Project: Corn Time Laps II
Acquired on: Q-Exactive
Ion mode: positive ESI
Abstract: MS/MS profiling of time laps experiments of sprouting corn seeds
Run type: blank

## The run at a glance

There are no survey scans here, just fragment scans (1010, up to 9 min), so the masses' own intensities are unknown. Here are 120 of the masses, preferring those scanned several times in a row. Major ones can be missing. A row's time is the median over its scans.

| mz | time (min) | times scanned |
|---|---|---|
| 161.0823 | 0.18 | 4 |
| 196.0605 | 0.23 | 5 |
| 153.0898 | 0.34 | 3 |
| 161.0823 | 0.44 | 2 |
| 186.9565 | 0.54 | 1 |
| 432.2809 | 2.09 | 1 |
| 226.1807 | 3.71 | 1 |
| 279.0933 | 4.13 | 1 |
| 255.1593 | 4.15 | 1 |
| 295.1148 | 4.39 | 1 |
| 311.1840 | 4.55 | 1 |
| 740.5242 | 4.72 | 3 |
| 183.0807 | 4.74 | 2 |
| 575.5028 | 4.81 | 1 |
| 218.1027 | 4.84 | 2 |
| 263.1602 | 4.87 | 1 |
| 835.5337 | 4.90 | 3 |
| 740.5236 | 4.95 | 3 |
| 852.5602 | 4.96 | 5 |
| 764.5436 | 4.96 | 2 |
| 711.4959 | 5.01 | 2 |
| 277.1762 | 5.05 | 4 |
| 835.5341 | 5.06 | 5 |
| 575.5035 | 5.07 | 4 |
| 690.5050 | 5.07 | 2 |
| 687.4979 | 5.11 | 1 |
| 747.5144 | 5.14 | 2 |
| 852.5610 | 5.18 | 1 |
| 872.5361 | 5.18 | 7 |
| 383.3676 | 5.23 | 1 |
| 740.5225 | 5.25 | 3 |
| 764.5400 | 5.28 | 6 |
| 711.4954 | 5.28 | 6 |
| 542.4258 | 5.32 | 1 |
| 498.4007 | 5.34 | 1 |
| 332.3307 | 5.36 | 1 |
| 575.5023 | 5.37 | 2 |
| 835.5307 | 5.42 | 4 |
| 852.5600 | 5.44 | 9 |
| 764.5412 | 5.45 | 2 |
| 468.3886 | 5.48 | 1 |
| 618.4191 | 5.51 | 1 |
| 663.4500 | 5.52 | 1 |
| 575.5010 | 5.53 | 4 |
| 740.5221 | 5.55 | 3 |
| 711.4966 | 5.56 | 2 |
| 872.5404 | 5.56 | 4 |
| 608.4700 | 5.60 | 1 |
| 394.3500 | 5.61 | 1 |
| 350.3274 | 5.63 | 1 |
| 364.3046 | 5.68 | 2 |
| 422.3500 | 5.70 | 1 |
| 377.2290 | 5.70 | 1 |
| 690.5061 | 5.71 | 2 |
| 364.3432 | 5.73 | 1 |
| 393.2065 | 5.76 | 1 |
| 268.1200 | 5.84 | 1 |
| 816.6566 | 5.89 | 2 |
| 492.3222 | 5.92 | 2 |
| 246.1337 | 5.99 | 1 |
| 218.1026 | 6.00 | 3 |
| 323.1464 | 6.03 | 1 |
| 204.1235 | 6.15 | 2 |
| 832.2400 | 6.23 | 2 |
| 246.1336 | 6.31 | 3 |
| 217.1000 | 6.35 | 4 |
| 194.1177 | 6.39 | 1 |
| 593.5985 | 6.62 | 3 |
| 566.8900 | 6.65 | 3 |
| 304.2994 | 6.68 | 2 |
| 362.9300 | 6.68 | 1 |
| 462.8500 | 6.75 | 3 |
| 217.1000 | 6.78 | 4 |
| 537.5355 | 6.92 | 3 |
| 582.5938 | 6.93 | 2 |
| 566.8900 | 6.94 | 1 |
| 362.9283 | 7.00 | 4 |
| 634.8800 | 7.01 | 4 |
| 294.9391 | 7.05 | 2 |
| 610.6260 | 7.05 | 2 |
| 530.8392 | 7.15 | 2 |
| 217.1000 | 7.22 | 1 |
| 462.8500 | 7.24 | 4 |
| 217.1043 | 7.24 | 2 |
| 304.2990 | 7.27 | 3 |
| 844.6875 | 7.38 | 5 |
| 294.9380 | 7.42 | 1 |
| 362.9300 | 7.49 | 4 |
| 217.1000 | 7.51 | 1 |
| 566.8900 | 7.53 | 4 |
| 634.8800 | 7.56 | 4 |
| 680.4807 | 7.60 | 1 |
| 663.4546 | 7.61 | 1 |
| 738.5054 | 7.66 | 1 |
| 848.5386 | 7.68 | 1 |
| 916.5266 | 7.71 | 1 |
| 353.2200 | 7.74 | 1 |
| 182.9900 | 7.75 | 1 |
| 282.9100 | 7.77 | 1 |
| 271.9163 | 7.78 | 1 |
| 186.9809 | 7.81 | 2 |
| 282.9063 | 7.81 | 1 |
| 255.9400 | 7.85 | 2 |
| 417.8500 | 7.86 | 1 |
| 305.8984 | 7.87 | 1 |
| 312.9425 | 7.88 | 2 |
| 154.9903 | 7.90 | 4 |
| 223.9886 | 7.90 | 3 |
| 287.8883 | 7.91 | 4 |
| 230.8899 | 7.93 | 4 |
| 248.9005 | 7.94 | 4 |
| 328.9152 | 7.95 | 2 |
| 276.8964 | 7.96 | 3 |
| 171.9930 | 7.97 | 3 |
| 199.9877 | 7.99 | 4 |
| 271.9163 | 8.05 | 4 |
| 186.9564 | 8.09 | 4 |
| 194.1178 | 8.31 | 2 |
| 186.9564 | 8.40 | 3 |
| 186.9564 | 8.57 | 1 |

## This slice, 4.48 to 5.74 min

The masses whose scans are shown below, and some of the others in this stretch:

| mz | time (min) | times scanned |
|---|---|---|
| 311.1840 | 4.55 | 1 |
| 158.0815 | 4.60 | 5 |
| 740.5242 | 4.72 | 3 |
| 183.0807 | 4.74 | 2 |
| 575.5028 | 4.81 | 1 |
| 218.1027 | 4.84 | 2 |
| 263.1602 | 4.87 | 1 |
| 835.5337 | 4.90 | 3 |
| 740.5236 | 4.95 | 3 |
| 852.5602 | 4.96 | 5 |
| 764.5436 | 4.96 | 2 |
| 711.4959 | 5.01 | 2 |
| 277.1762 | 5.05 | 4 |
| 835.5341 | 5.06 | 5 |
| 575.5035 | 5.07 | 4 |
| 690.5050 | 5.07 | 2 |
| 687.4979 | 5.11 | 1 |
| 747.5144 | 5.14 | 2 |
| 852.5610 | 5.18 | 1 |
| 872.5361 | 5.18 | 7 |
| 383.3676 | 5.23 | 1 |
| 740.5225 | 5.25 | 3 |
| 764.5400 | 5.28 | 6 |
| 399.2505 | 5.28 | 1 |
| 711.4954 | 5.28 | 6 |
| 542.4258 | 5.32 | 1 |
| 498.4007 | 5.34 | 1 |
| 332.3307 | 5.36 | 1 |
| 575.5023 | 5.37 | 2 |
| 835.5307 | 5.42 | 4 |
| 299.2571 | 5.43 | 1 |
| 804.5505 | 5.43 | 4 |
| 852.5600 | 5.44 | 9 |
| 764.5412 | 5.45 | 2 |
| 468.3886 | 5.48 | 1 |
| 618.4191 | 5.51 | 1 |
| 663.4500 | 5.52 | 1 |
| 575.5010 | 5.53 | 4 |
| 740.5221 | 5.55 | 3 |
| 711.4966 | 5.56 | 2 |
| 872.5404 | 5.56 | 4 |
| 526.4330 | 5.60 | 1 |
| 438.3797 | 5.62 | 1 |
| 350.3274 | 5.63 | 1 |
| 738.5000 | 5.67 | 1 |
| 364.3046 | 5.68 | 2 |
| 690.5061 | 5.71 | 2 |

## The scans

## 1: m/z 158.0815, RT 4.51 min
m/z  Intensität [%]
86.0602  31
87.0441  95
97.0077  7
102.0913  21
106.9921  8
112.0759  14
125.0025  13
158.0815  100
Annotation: Best ion formula, uncertain: C7H12NO3+.
Peak assignments:
- 158.0815 = C7H12NO3+ (precursor)
- 112.0759 = C6H10NO+ (loss of CH2O2)
- 102.0913 = C5H12NO+ (loss of C2O2)
- 87.0441 = C4H7O2+ (loss of C3H5NO)
- 86.0602 = C4H8NO+ (loss of C3H4O2)

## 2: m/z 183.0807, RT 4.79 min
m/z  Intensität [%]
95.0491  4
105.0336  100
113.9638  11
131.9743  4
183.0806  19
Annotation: Benzophenone, O=C(c1ccccc1)c1ccccc1; C13H10O, [M+H]+. No standard was run. Class: Benzene and substituted derivatives.
Peak assignments:
- 183.0806 = C13H11O+ (precursor)
- 105.0336 = C7H5O+ benzoyl
- 95.0491 = C6H7O+ (loss of C7H4)
Chance of each structure for C13H10O [M+H]+:
- Benzophenone, O=C(c1ccccc1)c1ccccc1: 0.94
- not listed: 0.06

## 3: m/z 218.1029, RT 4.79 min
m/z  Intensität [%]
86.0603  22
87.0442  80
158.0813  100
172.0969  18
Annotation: Likely formula C9H15NO5 ([M+H]+, ion C9H16NO5+). Class: Carboxylic acids and derivatives.
Peak assignments:
- 172.0969 = C8H14NO3+ (loss of CH2O2)
- 158.0813 = C7H12NO3+ (loss of C2H4O2)
- 87.0442 = C4H7O2+ (loss of C5H9NO3)
- 86.0603 = C4H8NO+ (loss of C5H8O4)

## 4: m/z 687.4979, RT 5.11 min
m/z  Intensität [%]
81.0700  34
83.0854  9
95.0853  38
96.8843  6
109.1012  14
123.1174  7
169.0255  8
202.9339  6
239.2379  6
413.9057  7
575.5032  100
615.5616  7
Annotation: Likely formula C38H71O8P ([M+H]+, ion C38H72O8P+).
Peak assignments:
- 575.5032 = C37H67O4+ (loss of CH5O4P)
- 239.2379 = C16H31O+
- 169.0255 = C4H10O5P+
- 123.1174 = C9H15+
- 109.1012 = C8H13+
- 95.0853 = C7H11+
- 83.0854 = C6H11+
- 81.0700 = C6H9+

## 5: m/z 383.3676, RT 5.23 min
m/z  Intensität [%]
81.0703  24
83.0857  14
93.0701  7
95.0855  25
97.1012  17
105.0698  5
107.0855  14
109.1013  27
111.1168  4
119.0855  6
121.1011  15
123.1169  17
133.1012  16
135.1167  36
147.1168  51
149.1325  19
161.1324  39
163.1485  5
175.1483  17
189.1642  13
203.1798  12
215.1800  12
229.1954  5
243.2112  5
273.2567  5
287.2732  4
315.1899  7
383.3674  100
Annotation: Composition C28H47+; not identified further.
Peak assignments:
- 383.3674 = C28H47+ (precursor)
- 287.2732 = C21H35+ (loss of C7H12)
- 273.2567 = C20H33+ (loss of C8H14)
- 243.2112 = C18H27+ (loss of C10H20)
- 229.1954 = C17H25+ (loss of C11H22)
- 215.1800 = C16H23+ (loss of C12H24)
- 203.1798 = C15H23+ (loss of C13H24)
- 189.1642 = C14H21+ (loss of C14H26)
- 175.1483 = C13H19+
- 163.1485 = C12H19+
- 161.1324 = C12H17+
- 149.1325 = C11H17+
- 147.1168 = C11H15+
- 135.1167 = C10H15+
- 133.1012 = C10H13+
- 123.1169 = C9H15+
- 121.1011 = C9H13+
- 119.0855 = C9H11+
- 111.1168 = C8H15+
- 109.1013 = C8H13+
- 107.0855 = C8H11+
- 105.0698 = C8H9+
- 97.1012 = C7H13+
- 95.0855 = C7H11+
- 93.0701 = C7H9+
- 83.0857 = C6H11+
- 81.0703 = C6H9+
Chance of each structure:
- Campesterol, CC(C)C(C)CCC(C)C1CCC2C3CC=C4CC(O)CCC4(C)C3CCC12C as [M+H-H2O]+: 0.26
- 6alpha-hydroxycampestanol, CC(C)C(C)CCC(C)C1CCC2C3CC(O)C4CC(O)CCC4(C)C3CCC12C as [M+H-2H2O]+: 0.04
- not listed: 0.70

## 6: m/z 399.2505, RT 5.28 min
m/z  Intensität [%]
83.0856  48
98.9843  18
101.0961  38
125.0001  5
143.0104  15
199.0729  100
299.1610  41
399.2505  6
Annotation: Neutral formula C18H39O7P ([M+H]+); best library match Tri(butoxyethyl)phosphate, SMILES CCCCOCCOP(=O)(OCCOCCCC)OCCOCCCC.
Peak assignments:
- 399.2505 = C18H40O7P+ (precursor)
- 299.1610 = C12H28O6P+ (piece *OP(=O)(OCCOCCCC)OCCOCCCC)
- 199.0729 = C6H16O5P+
- 143.0104 = C2H8O5P+
- 125.0001 = C2H6O4P+
- 101.0961 = C6H13O+ (piece *CCOCCCC)
- 98.9843 = H4O4P+
- 83.0856 = C6H11+

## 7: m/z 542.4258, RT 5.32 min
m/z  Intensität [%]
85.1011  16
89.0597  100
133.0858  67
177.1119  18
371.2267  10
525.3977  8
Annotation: Likely formula C27H56O9 ([M+NH4]+, ion C27H60NO9+).
Peak assignments:
- 525.3977 = C27H57O9+ (loss of NH3)
- 371.2267 = C16H35O9+ (loss of C11H25N)
- 177.1119 = C8H17O4+
- 133.0858 = C6H13O3+
- 89.0597 = C4H9O2+
- 85.1011 = C6H13+
Chance of each structure for C27H56O9 [M+NH4]+:
- CCCCCCCCCCCOCCOCCOCCOCCOCCOCCOCCOCCO: 0.18
- CCCCCCCCCC(C)OCCOCCOCCOCCOCCOCCOCCOCCO (in silico): 0.10
- CCCCCCCCC(CC)OCCOCCOCCOCCOCCOCCOCCOCCO (in silico): 0.04
- not listed: 0.68

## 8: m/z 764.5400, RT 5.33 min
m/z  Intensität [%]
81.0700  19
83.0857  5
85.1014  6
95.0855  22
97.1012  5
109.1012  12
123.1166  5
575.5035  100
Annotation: Level 3: PG 34:2 | C40H75O10P | [M+NH4]+. Sum composition; the individual chains are not resolved.
Peak assignments:
- 575.5035 = C37H67O4+
- 123.1166 = C9H15+
- 109.1012 = C8H13+
- 97.1012 = C7H13+
- 95.0855 = C7H11+
- 85.1014 = C6H13+
- 83.0857 = C6H11+
- 81.0700 = C6H9+

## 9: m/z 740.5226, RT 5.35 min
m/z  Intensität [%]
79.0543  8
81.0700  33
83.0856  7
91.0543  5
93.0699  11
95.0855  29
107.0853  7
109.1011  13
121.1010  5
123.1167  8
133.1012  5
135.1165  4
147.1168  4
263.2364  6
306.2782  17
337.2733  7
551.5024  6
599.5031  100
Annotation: Lipid: PE 36:4 (C41H74NO8P, [M+H]+).
Peak assignments:
- 599.5031 = C39H67O4+ (loss of C2H8NO4P)
- 551.5024 = C35H67O4+ (loss of C6H8NO4P)
- 337.2733 = C21H37O3+
- 306.2782 = C20H36NO+
- 263.2364 = C18H31O+
- 147.1168 = C11H15+
- 135.1165 = C10H15+
- 133.1012 = C10H13+
- 123.1167 = C9H15+
- 121.1010 = C9H13+
- 109.1011 = C8H13+
- 107.0853 = C8H11+
- 95.0855 = C7H11+
- 93.0699 = C7H9+
- 91.0543 = C7H7+
- 83.0856 = C6H11+
- 81.0700 = C6H9+
- 79.0543 = C6H7+

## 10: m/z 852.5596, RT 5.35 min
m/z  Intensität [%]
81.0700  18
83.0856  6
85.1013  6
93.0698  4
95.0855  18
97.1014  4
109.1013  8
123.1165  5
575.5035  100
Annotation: [M+NH4]+ of PI 34:2, C43H79O13P (rule-based lipid annotation). Only the total of carbons and double bonds is known.
Peak assignments:
- 575.5035 = C37H67O4+
- 123.1165 = C9H15+
- 109.1013 = C8H13+
- 97.1014 = C7H13+
- 95.0855 = C7H11+
- 93.0698 = C7H9+
- 85.1013 = C6H13+
- 83.0856 = C6H11+
- 81.0700 = C6H9+

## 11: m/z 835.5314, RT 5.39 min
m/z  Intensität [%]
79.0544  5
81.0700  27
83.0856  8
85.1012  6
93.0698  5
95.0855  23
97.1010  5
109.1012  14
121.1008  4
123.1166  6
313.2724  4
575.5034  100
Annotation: Elutes with scan 10, and together they fit one molecule, C43H79O13P, as [M+NH4]+ there and [M+H]+ here. So this ion is probably C43H80O13P+.
Peak assignments:
- 575.5034 = C37H67O4+
- 313.2724 = C19H37O3+
- 123.1166 = C9H15+
- 121.1008 = C9H13+
- 109.1012 = C8H13+
- 97.1010 = C7H13+
- 95.0855 = C7H11+
- 93.0698 = C7H9+
- 85.1012 = C6H13+
- 83.0856 = C6H11+
- 81.0700 = C6H9+
- 79.0544 = C6H7+

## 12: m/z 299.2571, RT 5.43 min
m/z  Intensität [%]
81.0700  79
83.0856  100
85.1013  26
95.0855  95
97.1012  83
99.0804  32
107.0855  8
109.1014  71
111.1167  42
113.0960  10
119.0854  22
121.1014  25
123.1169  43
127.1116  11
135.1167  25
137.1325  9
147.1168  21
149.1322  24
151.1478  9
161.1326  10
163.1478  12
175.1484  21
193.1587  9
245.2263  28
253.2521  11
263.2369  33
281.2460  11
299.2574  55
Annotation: Composition C18H35O3+; not identified further.
Peak assignments:
- 299.2574 = C18H35O3+ (precursor)
- 281.2460 = C18H33O2+ (loss of H2O)
- 263.2369 = C18H31O+ (loss of 2 H2O)
- 253.2521 = C17H33O+ (loss of CH2O2)
- 245.2263 = C18H29+ (loss of 3 H2O)
- 163.1478 = C12H19+
- 161.1326 = C12H17+
- 151.1478 = C11H19+ (loss of C7H16O3)
- 149.1322 = C11H17+
- 147.1168 = C11H15+
- 137.1325 = C10H17+ (loss of C8H18O3)
- 135.1167 = C10H15+
- 127.1116 = C8H15O+ (loss of C10H20O2)
- 123.1169 = C9H15+ (loss of C9H20O3)
- 121.1014 = C9H13+
- 119.0854 = C9H11+
- 113.0960 = C7H13O+ (loss of C11H22O2)
- 111.1167 = C8H15+ (loss of C10H20O3)
- 109.1014 = C8H13+ (loss of C10H22O3)
- 107.0855 = C8H11+
- 99.0804 = C6H11O+
- 97.1012 = C7H13+
- 95.0855 = C7H11+
- 85.1013 = C6H13+
- 83.0856 = C6H11+
- 81.0700 = C6H9+

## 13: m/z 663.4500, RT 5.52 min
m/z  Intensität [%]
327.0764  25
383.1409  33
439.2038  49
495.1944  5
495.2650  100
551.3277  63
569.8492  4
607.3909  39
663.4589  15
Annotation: Tris(2,4-di-tert-butylphenyl)phosphate, C42H63O4P, [M+H]+, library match (level 2). SMILES CC(C)(C)c1ccc(OP(=O)(Oc2ccc(C(C)(C)C)cc2C(C)(C)C)Oc2ccc(C(C)(C)C)cc2C(C)(C)C)c(C(C)(C)C)c1.
Peak assignments:
- 663.4589 = C42H64O4P+ (precursor)
- 607.3909 = C38H56O4P+ (loss of C4H8)
- 551.3277 = C34H48O4P+ (loss of C8H16)
- 495.2650 = C30H40O4P+ (loss of C12H24)
- 439.2038 = C26H32O4P+
- 383.1409 = C22H24O4P+

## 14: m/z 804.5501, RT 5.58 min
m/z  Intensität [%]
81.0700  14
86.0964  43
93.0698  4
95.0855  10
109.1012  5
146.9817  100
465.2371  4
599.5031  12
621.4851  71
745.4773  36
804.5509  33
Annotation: Composition C44H80NNaO8P+; not identified further. Class: Glycerophospholipids.
Peak assignments:
- 804.5509 = C44H80NNaO8P+ (precursor)
- 745.4773 = C41H71NaO8P+ (loss of C3H9N)
- 465.2371 = C23H39NaO6P+
- 146.9817 = C2H5NaO4P+
- 109.1012 = C8H13+
- 95.0855 = C7H11+
- 93.0698 = C7H9+
- 86.0964 = C5H12N+
- 81.0700 = C6H9+

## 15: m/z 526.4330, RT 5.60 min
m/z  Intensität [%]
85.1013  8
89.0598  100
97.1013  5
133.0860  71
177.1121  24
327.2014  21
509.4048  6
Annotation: Likely formula C27H56O8 ([M+NH4]+, ion C27H60NO8+).
Peak assignments:
- 509.4048 = C27H57O8+ (loss of NH3)
- 327.2014 = C14H31O8+ (loss of C13H29N)
- 97.1013 = C7H13+
- 85.1013 = C6H13+
Chance of each structure for C27H56O8 [M+NH4]+:
- CCCCCCCCCCCCCOCCOCCOCCOCCOCCOCCOCCO: 0.19
- CCCCCCCCCCCC(C)OCCOCCOCCOCCOCCOCCOCCO (in silico): 0.10
- not listed: 0.71

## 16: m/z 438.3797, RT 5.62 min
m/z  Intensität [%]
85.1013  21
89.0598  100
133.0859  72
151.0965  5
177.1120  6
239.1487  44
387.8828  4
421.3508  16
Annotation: Likely formula C23H48O6 ([M+NH4]+, ion C23H52NO6+).
Peak assignments:
- 421.3508 = C23H49O6+ (loss of NH3)
- 239.1487 = C10H23O6+ (loss of C13H29N)
- 151.0965 = C6H15O4+
- 85.1013 = C6H13+

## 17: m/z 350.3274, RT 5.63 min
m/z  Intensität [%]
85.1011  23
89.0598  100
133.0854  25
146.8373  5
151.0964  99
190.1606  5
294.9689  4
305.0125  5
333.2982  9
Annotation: Likely formula C19H40O4 ([M+NH4]+, ion C19H44NO4+).
Peak assignments:
- 333.2982 = C19H41O4+ (loss of NH3)
- 151.0964 = C6H15O4+ (loss of C13H29N)
- 85.1011 = C6H13+
Chance of each structure for C19H40O4 [M+NH4]+:
- 2-[2-(2-tridecoxyethoxy)ethoxy]ethanol, CCCCCCCCCCCCCOCCOCCOCCO: 0.50
- 2-[2-(2-tridecan-2-yloxyethoxy)ethoxy]ethanol, CCCCCCCCCCCC(C)OCCOCCOCCO: 0.09
- not listed: 0.41

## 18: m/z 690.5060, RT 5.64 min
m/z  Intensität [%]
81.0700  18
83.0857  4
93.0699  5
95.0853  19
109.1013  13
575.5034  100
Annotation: Composition C37H73NO8P+; not identified further.
Peak assignments:
- 109.1013 = C8H13+
- 95.0853 = C7H11+
- 93.0699 = C7H9+
- 83.0857 = C6H11+
- 81.0700 = C6H9+

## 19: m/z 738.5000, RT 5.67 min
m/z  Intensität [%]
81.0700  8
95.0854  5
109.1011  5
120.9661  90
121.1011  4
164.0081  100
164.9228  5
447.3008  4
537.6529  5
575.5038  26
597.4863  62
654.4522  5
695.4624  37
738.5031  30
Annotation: Likely formula C39H74NO8P ([M+Na]+, ion C39H74NNaO8P+).
Peak assignments:
- 738.5031 = C39H74NNaO8P+ (precursor)
- 695.4624 = C37H69NaO8P+ (loss of C2H5N)
- 654.4522 = C36H65NO7P+
- 447.3008 = C25H45NaO3P+
- 164.0081 = C2H8NNaO4P+
- 121.1011 = C9H13+
- 109.1011 = C8H13+
- 95.0854 = C7H11+
- 81.0700 = C6H9+

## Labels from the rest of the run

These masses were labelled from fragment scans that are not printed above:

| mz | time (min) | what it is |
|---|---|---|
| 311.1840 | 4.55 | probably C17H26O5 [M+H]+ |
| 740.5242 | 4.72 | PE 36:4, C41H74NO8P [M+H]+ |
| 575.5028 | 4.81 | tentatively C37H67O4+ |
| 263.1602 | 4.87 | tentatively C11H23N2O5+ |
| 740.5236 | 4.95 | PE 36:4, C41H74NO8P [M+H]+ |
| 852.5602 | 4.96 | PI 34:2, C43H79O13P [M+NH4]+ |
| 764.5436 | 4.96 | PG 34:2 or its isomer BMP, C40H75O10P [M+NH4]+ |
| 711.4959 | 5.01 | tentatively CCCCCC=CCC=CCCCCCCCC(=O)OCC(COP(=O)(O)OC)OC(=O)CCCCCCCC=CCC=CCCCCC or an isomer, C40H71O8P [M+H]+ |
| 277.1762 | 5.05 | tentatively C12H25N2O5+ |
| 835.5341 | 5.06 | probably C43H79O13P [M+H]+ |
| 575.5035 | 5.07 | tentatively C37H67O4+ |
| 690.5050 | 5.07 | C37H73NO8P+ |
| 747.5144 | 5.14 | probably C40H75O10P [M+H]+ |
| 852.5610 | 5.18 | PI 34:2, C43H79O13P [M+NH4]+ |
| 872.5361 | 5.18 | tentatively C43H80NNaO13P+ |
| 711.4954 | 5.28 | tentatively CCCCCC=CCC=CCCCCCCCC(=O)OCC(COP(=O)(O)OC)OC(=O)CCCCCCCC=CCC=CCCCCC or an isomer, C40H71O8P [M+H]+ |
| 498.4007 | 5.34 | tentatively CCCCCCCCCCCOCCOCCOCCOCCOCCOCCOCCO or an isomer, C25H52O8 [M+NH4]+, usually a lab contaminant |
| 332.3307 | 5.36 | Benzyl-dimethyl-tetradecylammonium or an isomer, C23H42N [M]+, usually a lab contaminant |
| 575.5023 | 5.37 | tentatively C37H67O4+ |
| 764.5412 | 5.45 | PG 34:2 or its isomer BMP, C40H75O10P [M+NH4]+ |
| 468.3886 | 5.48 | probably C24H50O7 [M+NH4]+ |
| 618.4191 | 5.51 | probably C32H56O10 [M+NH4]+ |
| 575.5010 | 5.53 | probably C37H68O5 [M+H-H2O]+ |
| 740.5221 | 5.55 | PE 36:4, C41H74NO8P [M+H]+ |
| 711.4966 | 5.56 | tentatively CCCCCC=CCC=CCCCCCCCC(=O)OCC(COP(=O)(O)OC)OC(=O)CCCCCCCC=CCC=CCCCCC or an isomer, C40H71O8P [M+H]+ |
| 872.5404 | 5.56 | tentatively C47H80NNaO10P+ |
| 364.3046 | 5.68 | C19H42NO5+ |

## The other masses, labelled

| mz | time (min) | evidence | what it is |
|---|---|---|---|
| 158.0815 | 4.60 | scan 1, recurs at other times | tentatively C7H12NO3+ (perhaps background, or a peak's tail) |
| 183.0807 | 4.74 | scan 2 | Benzophenone, C13H10O [M+H]+, usually a lab contaminant |
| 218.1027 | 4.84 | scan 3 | probably C9H15NO5 [M+H]+ |
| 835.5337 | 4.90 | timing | probably [M+H]+ of the molecule that gives 852.5602 (PI 34:2) |
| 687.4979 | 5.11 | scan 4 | probably C38H71O8P [M+H]+ |
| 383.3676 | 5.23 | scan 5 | C28H47+ |
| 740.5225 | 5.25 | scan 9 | PE 36:4, C41H74NO8P [M+H]+ |
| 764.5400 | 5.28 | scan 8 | PG 34:2 or its isomer BMP, C40H75O10P [M+NH4]+ |
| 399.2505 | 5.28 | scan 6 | putatively Tri(butoxyethyl)phosphate, C18H39O7P [M+H]+, usually a lab contaminant |
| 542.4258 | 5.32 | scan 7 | probably C27H56O9 [M+NH4]+ |
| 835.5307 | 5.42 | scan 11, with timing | probably [M+H]+ of the molecule that gives 852.5600 (PI 34:2) |
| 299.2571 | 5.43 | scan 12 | C18H35O3+ |
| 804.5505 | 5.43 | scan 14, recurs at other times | C44H80NNaO8P+ (perhaps background, or a peak's tail) |
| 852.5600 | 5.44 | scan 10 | PI 34:2, C43H79O13P [M+NH4]+ |
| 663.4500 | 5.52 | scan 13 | putatively Tris(2,4-di-tert-butylphenyl)phosphate, C42H63O4P [M+H]+, usually a lab contaminant |
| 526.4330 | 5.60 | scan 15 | probably C27H56O8 [M+NH4]+ |
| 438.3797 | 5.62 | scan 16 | probably C23H48O6 [M+NH4]+ |
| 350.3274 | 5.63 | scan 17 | probably C19H40O4 [M+NH4]+ |
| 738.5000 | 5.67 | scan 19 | probably C39H74NO8P [M+Na]+ |
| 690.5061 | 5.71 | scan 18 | C37H73NO8P+ |

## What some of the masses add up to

- At 4.96 min, 2 masses probably come from one molecule, PI 34:2 (C43H79O13P): 852.5602 [M+NH4]+ and 835.5337 [M+H]+.
- At 5.44 min, 2 masses probably come from one molecule, PI 34:2 (C43H79O13P): 852.5600 [M+NH4]+ and 835.5307 [M+H]+.